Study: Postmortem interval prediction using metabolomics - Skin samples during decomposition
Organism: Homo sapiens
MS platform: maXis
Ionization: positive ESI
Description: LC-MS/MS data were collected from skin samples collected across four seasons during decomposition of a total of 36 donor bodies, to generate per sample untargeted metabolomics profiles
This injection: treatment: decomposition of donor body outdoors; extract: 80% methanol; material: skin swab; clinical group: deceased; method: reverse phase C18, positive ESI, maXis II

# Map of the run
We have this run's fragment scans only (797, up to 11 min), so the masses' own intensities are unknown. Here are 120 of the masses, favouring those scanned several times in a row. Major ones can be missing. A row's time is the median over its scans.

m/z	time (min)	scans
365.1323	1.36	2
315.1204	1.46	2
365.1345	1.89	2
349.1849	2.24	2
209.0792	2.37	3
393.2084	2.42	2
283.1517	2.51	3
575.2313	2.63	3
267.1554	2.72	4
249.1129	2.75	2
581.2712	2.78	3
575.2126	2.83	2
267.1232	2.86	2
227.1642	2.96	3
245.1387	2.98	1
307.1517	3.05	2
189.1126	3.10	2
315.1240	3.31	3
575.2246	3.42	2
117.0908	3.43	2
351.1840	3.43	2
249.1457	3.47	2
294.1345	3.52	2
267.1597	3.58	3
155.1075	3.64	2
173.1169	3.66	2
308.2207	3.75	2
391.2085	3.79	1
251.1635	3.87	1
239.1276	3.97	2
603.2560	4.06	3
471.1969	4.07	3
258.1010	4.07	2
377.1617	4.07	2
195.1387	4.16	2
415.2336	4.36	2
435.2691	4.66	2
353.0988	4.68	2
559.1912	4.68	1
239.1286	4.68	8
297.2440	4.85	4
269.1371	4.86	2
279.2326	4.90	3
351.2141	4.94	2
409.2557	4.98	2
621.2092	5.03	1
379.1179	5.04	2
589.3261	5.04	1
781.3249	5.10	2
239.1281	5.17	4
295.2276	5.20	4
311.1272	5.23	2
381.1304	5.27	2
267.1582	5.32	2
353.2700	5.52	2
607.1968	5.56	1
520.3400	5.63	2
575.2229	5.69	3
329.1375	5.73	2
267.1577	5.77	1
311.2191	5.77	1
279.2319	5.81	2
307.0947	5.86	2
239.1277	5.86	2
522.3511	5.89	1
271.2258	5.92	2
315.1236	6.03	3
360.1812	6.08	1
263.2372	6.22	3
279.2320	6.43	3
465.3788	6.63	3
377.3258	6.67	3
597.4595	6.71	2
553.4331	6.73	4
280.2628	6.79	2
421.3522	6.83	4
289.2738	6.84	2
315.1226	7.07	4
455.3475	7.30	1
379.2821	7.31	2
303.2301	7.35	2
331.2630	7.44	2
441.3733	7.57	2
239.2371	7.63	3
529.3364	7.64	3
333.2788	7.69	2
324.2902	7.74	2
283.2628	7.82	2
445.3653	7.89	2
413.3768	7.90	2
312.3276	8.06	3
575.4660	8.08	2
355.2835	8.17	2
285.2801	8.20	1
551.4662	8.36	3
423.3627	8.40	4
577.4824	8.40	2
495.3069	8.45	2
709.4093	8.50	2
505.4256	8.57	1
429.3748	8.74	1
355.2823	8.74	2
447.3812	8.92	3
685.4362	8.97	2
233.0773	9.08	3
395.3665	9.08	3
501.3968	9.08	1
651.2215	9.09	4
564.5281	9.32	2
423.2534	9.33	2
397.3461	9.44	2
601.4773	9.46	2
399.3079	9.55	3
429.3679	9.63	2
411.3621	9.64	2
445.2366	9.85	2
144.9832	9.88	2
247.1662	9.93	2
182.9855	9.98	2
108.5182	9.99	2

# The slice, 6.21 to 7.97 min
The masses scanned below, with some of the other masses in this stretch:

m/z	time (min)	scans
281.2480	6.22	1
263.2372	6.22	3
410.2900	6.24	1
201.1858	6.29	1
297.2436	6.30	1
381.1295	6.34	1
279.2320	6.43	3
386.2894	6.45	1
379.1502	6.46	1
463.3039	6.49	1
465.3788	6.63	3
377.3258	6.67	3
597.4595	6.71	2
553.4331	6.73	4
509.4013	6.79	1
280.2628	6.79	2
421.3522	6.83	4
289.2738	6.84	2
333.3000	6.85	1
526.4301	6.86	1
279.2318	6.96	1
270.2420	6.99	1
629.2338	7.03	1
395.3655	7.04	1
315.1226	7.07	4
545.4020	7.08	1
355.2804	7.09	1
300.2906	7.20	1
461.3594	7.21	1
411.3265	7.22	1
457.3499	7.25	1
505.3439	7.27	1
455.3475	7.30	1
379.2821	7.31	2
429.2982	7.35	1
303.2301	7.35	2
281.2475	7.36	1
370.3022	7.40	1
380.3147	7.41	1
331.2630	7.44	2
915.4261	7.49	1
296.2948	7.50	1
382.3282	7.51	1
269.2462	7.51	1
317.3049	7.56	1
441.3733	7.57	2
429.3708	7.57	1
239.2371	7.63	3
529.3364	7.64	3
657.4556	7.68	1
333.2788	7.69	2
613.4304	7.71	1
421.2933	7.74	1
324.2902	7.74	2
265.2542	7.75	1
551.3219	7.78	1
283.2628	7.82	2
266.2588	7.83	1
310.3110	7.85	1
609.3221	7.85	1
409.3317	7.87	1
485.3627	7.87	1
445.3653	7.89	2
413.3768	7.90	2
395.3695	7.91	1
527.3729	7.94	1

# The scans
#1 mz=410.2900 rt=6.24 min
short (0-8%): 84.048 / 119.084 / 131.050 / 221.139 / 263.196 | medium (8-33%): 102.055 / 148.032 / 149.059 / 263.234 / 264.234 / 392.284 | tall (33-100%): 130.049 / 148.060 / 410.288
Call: Likely formula C23H39NO5 ([M+H]+, ion C23H40NO5+). Confidence 0.88. Class: Carboxylic acids and derivatives.
Peak assignments:
- 410.288 = C23H40NO5+ (precursor)
- 392.284 = C23H38NO4+
- 149.059 = C9H9O2+
- 148.060 = C5H10NO4+
- 130.049 = C5H8NO3+
- 102.055 = C4H8NO2+

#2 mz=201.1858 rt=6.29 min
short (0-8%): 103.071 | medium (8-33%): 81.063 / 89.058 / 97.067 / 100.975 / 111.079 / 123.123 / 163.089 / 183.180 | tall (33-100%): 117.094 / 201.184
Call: Tentative composition C12H25O2+. This scan alone may not settle the call. Some main peaks are unassigned, so the spectrum may be mixed.

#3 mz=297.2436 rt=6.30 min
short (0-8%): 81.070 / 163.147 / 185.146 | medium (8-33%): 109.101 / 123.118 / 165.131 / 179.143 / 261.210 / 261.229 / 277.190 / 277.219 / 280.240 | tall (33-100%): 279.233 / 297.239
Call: Tentative composition C18H33O3+. Confidence 0.87.
Peak assignments:
- 279.233 = C18H31O2+
- 179.143 = C12H19O+
- 163.147 = C12H19+
- 123.118 = C9H15+
- 109.101 = C8H13+
- 81.070 = C6H9+

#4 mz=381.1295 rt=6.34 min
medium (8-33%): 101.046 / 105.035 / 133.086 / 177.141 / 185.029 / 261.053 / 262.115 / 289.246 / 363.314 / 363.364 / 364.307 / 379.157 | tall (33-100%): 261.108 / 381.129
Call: Tentative composition C20H22NaO6+.

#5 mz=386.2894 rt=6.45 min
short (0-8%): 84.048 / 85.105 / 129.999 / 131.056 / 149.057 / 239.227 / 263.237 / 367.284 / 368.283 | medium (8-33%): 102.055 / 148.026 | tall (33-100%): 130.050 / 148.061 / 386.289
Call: Likely N-Palmitoyl glutamic acid, CCCCCCCCCCCCCCCC(=O)NC(CCC(=O)O)C(=O)O or a close isomer (C21H39NO5, [M+H]+). Confidence 0.87. Class: Carboxylic acids and derivatives.
Peak assignments:
- 386.289 = C21H40NO5+ (precursor)
- 368.283 = C21H38NO4+
- 263.237 = C18H31O+
- 148.061 = C5H10NO4+
- 148.026 = C4H6NO5+
- 130.050 = C5H8NO3+
- 102.055 = C4H8NO2+

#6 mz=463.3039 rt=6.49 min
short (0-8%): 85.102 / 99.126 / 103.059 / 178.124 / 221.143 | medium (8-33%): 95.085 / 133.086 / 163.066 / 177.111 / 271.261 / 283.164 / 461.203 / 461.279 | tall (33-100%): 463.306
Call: Tentative composition C27H43O6+.

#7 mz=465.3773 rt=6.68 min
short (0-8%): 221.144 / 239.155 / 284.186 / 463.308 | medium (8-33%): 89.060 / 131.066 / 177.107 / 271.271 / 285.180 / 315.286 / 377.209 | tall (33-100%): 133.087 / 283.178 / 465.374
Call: Likely formula C25H52O7 ([M+H]+, ion C25H53O7+). This scan alone may not settle the call. Confidence 0.75.
Peak assignments:
- 465.374 = C25H53O7+ (precursor)
- 315.286 = C19H39O3+
- 283.178 = C12H27O7+
Ranked candidates for C25H52O7 [M+H]+:
- CCCCCCCCCCCCCOCCOCCOCCOCCOCCOCCO 26%
- CCCCCCCCOCCOCCOCCOCCOCCOCCOCCCCC 7%
- CCCCCCCOCCOCCOCCOCCOCCOCCOCCCCCC 6%
- CCCCCCCCCCCCCCOCC(O)COCCOCCOCCOCCO 3%
- CCCCCCC(CCCCC)COCCOCCOCCOCCOCCOCCO 3%
- not listed 55%

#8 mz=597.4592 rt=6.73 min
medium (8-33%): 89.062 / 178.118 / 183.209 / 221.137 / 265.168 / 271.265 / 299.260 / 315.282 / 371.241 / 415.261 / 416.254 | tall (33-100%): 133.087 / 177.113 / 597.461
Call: Tentative composition C31H65O10+. Confidence 0.58.
Peak assignments:
- 597.461 = C31H65O10+ (precursor)
- 299.260 = C18H35O3+
- 271.265 = C17H35O2+
- 221.137 = C10H21O5+
- 183.209 = C13H27+
- 177.113 = C8H17O4+
- 133.087 = C6H13O3+
Ranked candidates for C31H64O10 [M+H]+:
- CCCCCCCCCCCCCOCCOCCOCCOCCOCCOCCOCCOCCOCCO 20%
- not listed 80%

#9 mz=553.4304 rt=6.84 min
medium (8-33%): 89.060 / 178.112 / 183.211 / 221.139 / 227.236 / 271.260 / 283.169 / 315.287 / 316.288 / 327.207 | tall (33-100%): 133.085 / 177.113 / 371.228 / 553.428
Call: Likely formula C29H60O9 ([M+H]+, ion C29H61O9+). Confidence 0.90. Class: Organooxygen compounds.
Peak assignments:
- 553.428 = C29H61O9+ (precursor)
- 371.228 = C16H35O9+
- 315.287 = C19H39O3+
- 227.236 = C15H31O+
- 221.139 = C10H21O5+
- 183.211 = C13H27+
- 177.113 = C8H17O4+
- 133.085 = C6H13O3+
- 89.060 = C4H9O2+
Ranked candidates for C29H60O9 [M+H]+:
- CCCCCCCCCCCCCOCCOCCOCCOCCOCCOCCOCCOCCO 36%
- CC(C)CCCCCCCCCCOCCOCCOCCOCCOCCOCCOCCOCCO 5%
- not listed 59%

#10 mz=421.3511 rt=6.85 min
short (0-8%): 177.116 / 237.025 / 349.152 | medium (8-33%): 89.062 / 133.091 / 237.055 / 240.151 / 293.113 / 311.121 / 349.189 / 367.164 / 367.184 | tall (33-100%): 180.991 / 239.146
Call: Tentative composition C23H49O6+. Some main peaks are unassigned, so the spectrum may be mixed.

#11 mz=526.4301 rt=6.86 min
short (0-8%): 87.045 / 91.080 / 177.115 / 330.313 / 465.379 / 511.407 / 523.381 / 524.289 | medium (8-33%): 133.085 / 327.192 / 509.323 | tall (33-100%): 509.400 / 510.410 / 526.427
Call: Likely formula C27H56O8 ([M+NH4]+, ion C27H60NO8+). Confidence 0.85. Class: Organooxygen compounds. This scan alone may not settle the call.
Peak assignments:
- 526.427 = C27H60NO8+ (precursor)
- 509.400 = C27H57O8+
- 465.379 = C25H53O7+
- 87.045 = C4H7O2+
Ranked candidates for C27H56O8 [M+NH4]+:
- CCCCCCCCCCCCCOCCOCCOCCOCCOCCOCCOCCO 18%
- CC(C)CCCCCCCCCCOCCOCCOCCOCCOCCOCCOCCO 13%
- not listed 69%

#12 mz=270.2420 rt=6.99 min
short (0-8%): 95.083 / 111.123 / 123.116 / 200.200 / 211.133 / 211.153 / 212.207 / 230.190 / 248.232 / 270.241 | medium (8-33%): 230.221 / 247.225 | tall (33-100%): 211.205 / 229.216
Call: Tentative composition C16H32NO2+. Confidence 0.84.
Peak assignments:
- 270.241 = C16H32NO2+ (precursor)
- 229.216 = C14H29O2+
- 211.205 = C14H27O+
- 123.116 = C9H15+

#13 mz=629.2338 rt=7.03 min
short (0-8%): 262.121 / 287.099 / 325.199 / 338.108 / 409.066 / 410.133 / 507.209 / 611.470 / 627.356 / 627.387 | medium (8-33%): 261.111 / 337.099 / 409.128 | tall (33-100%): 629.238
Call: Tentative composition C36H37O10+. Another ion of the same compound would help confirm this. Confidence 0.88.
Peak assignments:
- 629.238 = C36H37O10+ (precursor)
- 409.128 = C23H21O7+
- 287.099 = C9H19O10+
- 261.111 = C15H17O4+

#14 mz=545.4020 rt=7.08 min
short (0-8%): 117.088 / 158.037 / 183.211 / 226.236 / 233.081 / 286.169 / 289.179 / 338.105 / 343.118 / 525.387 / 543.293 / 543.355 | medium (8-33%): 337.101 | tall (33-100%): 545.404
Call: Tentative composition C28H58NaO8+. Another ion of the same compound would help confirm this.

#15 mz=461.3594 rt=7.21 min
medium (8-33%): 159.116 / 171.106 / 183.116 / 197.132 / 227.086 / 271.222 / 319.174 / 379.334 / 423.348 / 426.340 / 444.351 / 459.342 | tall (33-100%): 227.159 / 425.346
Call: Tentative composition C29H49O4+. This scan alone may not settle the call. Some main peaks are unassigned, so the spectrum may be mixed.

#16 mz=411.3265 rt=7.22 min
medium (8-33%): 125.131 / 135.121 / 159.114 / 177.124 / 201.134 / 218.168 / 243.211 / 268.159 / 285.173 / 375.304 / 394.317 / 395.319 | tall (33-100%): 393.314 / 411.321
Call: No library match. No confident formula. Losses from the precursor: H2O to 393.314, 2 H2O to 375.304. Small ions: 125.131 C9H17+.

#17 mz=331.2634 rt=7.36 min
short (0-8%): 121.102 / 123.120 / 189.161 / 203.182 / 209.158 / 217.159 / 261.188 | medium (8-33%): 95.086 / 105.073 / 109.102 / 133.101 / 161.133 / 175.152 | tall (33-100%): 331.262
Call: The ion is C22H35O2+.

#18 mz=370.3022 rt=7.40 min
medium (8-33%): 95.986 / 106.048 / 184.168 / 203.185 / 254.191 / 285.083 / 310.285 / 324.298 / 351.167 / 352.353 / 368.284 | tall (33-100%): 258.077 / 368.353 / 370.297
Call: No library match. No confident formula. Losses from the precursor: CH2O2 to 324.298, C2H4O2 to 310.285. Small ions: 106.048 C3H8NO3+.

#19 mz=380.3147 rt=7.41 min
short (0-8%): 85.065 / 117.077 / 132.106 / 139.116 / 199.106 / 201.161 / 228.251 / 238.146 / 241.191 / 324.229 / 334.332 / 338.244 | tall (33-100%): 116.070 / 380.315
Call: Tentative composition C23H42NO3+. Confidence 0.61.
Peak assignments:
- 380.315 = C23H42NO3+ (precursor)
- 238.146 = C13H20NO3+
- 116.070 = C5H10NO2+
- 85.065 = C5H9O+

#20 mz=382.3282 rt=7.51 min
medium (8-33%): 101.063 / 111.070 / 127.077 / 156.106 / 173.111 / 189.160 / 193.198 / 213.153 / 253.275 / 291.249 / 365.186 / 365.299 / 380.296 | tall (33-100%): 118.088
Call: The ion is C23H44NO3+. This scan alone may not settle the call.

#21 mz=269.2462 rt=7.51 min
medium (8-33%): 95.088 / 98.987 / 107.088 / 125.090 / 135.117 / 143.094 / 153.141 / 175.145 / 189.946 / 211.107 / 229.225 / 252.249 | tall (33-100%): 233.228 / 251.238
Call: The ion is C17H33O2+. Some main peaks are unassigned, so the spectrum may be mixed.

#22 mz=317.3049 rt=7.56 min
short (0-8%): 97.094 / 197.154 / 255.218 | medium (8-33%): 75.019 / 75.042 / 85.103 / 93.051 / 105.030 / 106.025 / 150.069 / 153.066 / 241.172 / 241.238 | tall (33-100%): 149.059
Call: The ion is C19H41O3+. This scan alone may not settle the call.

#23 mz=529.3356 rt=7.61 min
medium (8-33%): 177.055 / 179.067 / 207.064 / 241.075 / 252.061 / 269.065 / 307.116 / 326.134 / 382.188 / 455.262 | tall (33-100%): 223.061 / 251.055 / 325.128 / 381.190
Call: Tentative composition C28H49O9+.

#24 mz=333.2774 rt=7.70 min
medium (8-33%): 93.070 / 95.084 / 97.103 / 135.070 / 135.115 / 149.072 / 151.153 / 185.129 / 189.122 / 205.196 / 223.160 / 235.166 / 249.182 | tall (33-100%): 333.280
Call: Tentative composition C22H37O2+. This scan alone may not settle the call.

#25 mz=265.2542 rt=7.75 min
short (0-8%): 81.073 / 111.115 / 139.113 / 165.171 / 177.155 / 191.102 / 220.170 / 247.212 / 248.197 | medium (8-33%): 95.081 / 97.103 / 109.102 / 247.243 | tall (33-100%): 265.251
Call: Tentative composition C18H33O+.

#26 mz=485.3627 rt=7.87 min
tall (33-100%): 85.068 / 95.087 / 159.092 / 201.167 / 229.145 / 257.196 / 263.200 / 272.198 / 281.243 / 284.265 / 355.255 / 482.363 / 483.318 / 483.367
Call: Tentative composition C29H50NaO4+. Another ion of the same compound would help confirm this.

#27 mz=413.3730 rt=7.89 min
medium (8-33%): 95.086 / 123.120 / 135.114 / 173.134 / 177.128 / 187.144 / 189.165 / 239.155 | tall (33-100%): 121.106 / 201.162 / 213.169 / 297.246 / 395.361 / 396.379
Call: The ion is C29H49O+. This scan alone may not settle the call.

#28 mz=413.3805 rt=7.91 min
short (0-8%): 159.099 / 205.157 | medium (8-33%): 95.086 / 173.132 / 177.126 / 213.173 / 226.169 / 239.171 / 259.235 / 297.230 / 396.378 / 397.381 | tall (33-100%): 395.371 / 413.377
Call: The ion is C29H49O+. This scan alone may not settle the call. Confidence 0.94.
Peak assignments:
- 413.377 = C29H49O+ (precursor)
- 395.371 = C29H47+
- 205.157 = C14H21O+
- 177.126 = C12H17O+
- 173.132 = C13H17+
- 95.086 = C7H11+
Ranked candidates for C29H48O [M+H]+:
- 24-Methylenelophenol, C=C(CCC(C)C1CCC2C3=CCC4C(C)C(O)CCC4(C)C3CCC21C)C(C)C 16%
- C=CCC(C)CCCC(C)C1CCC2C3=C(CCC21C)C1(C)CCC(O)CC1CC3 7%
- 4,4-dimethyl-8,14-cholestadien-3beta-ol, CC(C)CCCC(C)C1CC=C2C3=C(CCC21C)C1(C)CCC(O)C(C)(C)C1CC3 6%
- not listed 71%

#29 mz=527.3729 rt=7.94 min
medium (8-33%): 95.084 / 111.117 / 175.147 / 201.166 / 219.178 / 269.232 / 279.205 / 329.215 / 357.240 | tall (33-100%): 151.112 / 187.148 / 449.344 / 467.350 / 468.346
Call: Tentative composition C33H51O5+. Confidence 0.63.
Peak assignments:
- 467.350 = C31H47O3+
- 449.344 = C31H45O2+
- 357.240 = C23H33O3+
- 329.215 = C21H29O3+
- 201.166 = C15H21+
- 187.148 = C14H19+
- 175.147 = C13H19+
- 151.112 = C10H15O+
- 111.117 = C8H15+

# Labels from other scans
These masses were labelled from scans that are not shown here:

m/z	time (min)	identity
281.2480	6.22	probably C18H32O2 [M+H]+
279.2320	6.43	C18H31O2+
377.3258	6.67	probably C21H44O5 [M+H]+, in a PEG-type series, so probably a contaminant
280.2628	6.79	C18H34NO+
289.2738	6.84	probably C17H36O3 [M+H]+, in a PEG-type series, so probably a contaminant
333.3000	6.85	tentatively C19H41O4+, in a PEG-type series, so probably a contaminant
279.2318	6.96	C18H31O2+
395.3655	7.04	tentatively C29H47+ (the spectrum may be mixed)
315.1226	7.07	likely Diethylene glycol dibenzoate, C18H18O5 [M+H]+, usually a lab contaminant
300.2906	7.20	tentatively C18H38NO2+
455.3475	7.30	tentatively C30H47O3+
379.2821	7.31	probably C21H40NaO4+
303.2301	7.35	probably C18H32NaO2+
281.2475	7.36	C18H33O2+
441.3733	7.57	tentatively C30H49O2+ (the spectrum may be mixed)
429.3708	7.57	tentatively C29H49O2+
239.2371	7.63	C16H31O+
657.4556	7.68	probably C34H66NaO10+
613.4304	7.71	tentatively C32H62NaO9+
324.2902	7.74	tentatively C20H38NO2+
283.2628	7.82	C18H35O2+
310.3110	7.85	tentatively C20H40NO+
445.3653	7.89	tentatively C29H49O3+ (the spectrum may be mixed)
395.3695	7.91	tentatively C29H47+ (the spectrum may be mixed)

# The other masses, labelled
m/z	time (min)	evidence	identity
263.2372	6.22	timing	probably [M+H-H2O]+ of the molecule that gives 281.2480 (C18H32O2)
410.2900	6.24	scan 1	probably C23H39NO5 [M+H]+
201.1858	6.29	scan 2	tentatively C12H25O2+ (the spectrum may be mixed)
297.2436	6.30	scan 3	tentatively C18H33O3+
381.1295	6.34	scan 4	tentatively C20H22NaO6+
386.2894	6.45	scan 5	likely N-Palmitoyl glutamic acid or an isomer, C21H39NO5 [M+H]+
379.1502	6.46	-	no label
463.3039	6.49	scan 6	tentatively C27H43O6+
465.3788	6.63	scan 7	probably C25H52O7 [M+H]+, in a PEG-type series, so probably a contaminant
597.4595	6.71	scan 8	tentatively C31H65O10+
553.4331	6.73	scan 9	probably C29H60O9 [M+H]+
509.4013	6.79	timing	probably [M+H]+ of the molecule that gives 526.4301 (C27H56O8)
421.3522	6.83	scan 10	tentatively C23H49O6+ (the spectrum may be mixed), in a PEG-type series, so probably a contaminant
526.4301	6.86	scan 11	probably C27H56O8 [M+NH4]+
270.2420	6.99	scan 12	tentatively C16H32NO2+
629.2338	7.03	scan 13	tentatively C36H37O10+
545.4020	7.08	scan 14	tentatively C28H58NaO8+
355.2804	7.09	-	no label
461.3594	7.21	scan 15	tentatively C29H49O4+ (the spectrum may be mixed)
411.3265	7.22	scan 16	no label
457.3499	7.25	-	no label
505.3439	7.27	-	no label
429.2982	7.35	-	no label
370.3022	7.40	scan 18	no label
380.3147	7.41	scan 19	tentatively C23H42NO3+
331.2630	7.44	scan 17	probably C22H35O2+
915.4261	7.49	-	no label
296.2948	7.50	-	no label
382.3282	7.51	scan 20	probably C23H44NO3+
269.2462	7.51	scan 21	probably C17H33O2+ (the spectrum may be mixed)
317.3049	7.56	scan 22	probably C19H41O3+
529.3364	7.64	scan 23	tentatively C28H49O9+
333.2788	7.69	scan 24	tentatively C22H37O2+
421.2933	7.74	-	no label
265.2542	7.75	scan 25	tentatively C18H33O+
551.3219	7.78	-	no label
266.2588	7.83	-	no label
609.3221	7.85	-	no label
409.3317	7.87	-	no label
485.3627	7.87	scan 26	tentatively C29H50NaO4+
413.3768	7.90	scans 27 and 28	probably C29H49O+
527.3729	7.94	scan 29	tentatively C33H51O5+

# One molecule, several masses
- At 6.22 min, 2 masses probably come from one molecule, C18H32O2: 281.2480 [M+H]+ and 263.2372 [M+H-H2O]+.
- At 6.86 min, 2 masses probably come from one molecule, C27H56O8: 526.4301 [M+NH4]+ and 509.4013 [M+H]+.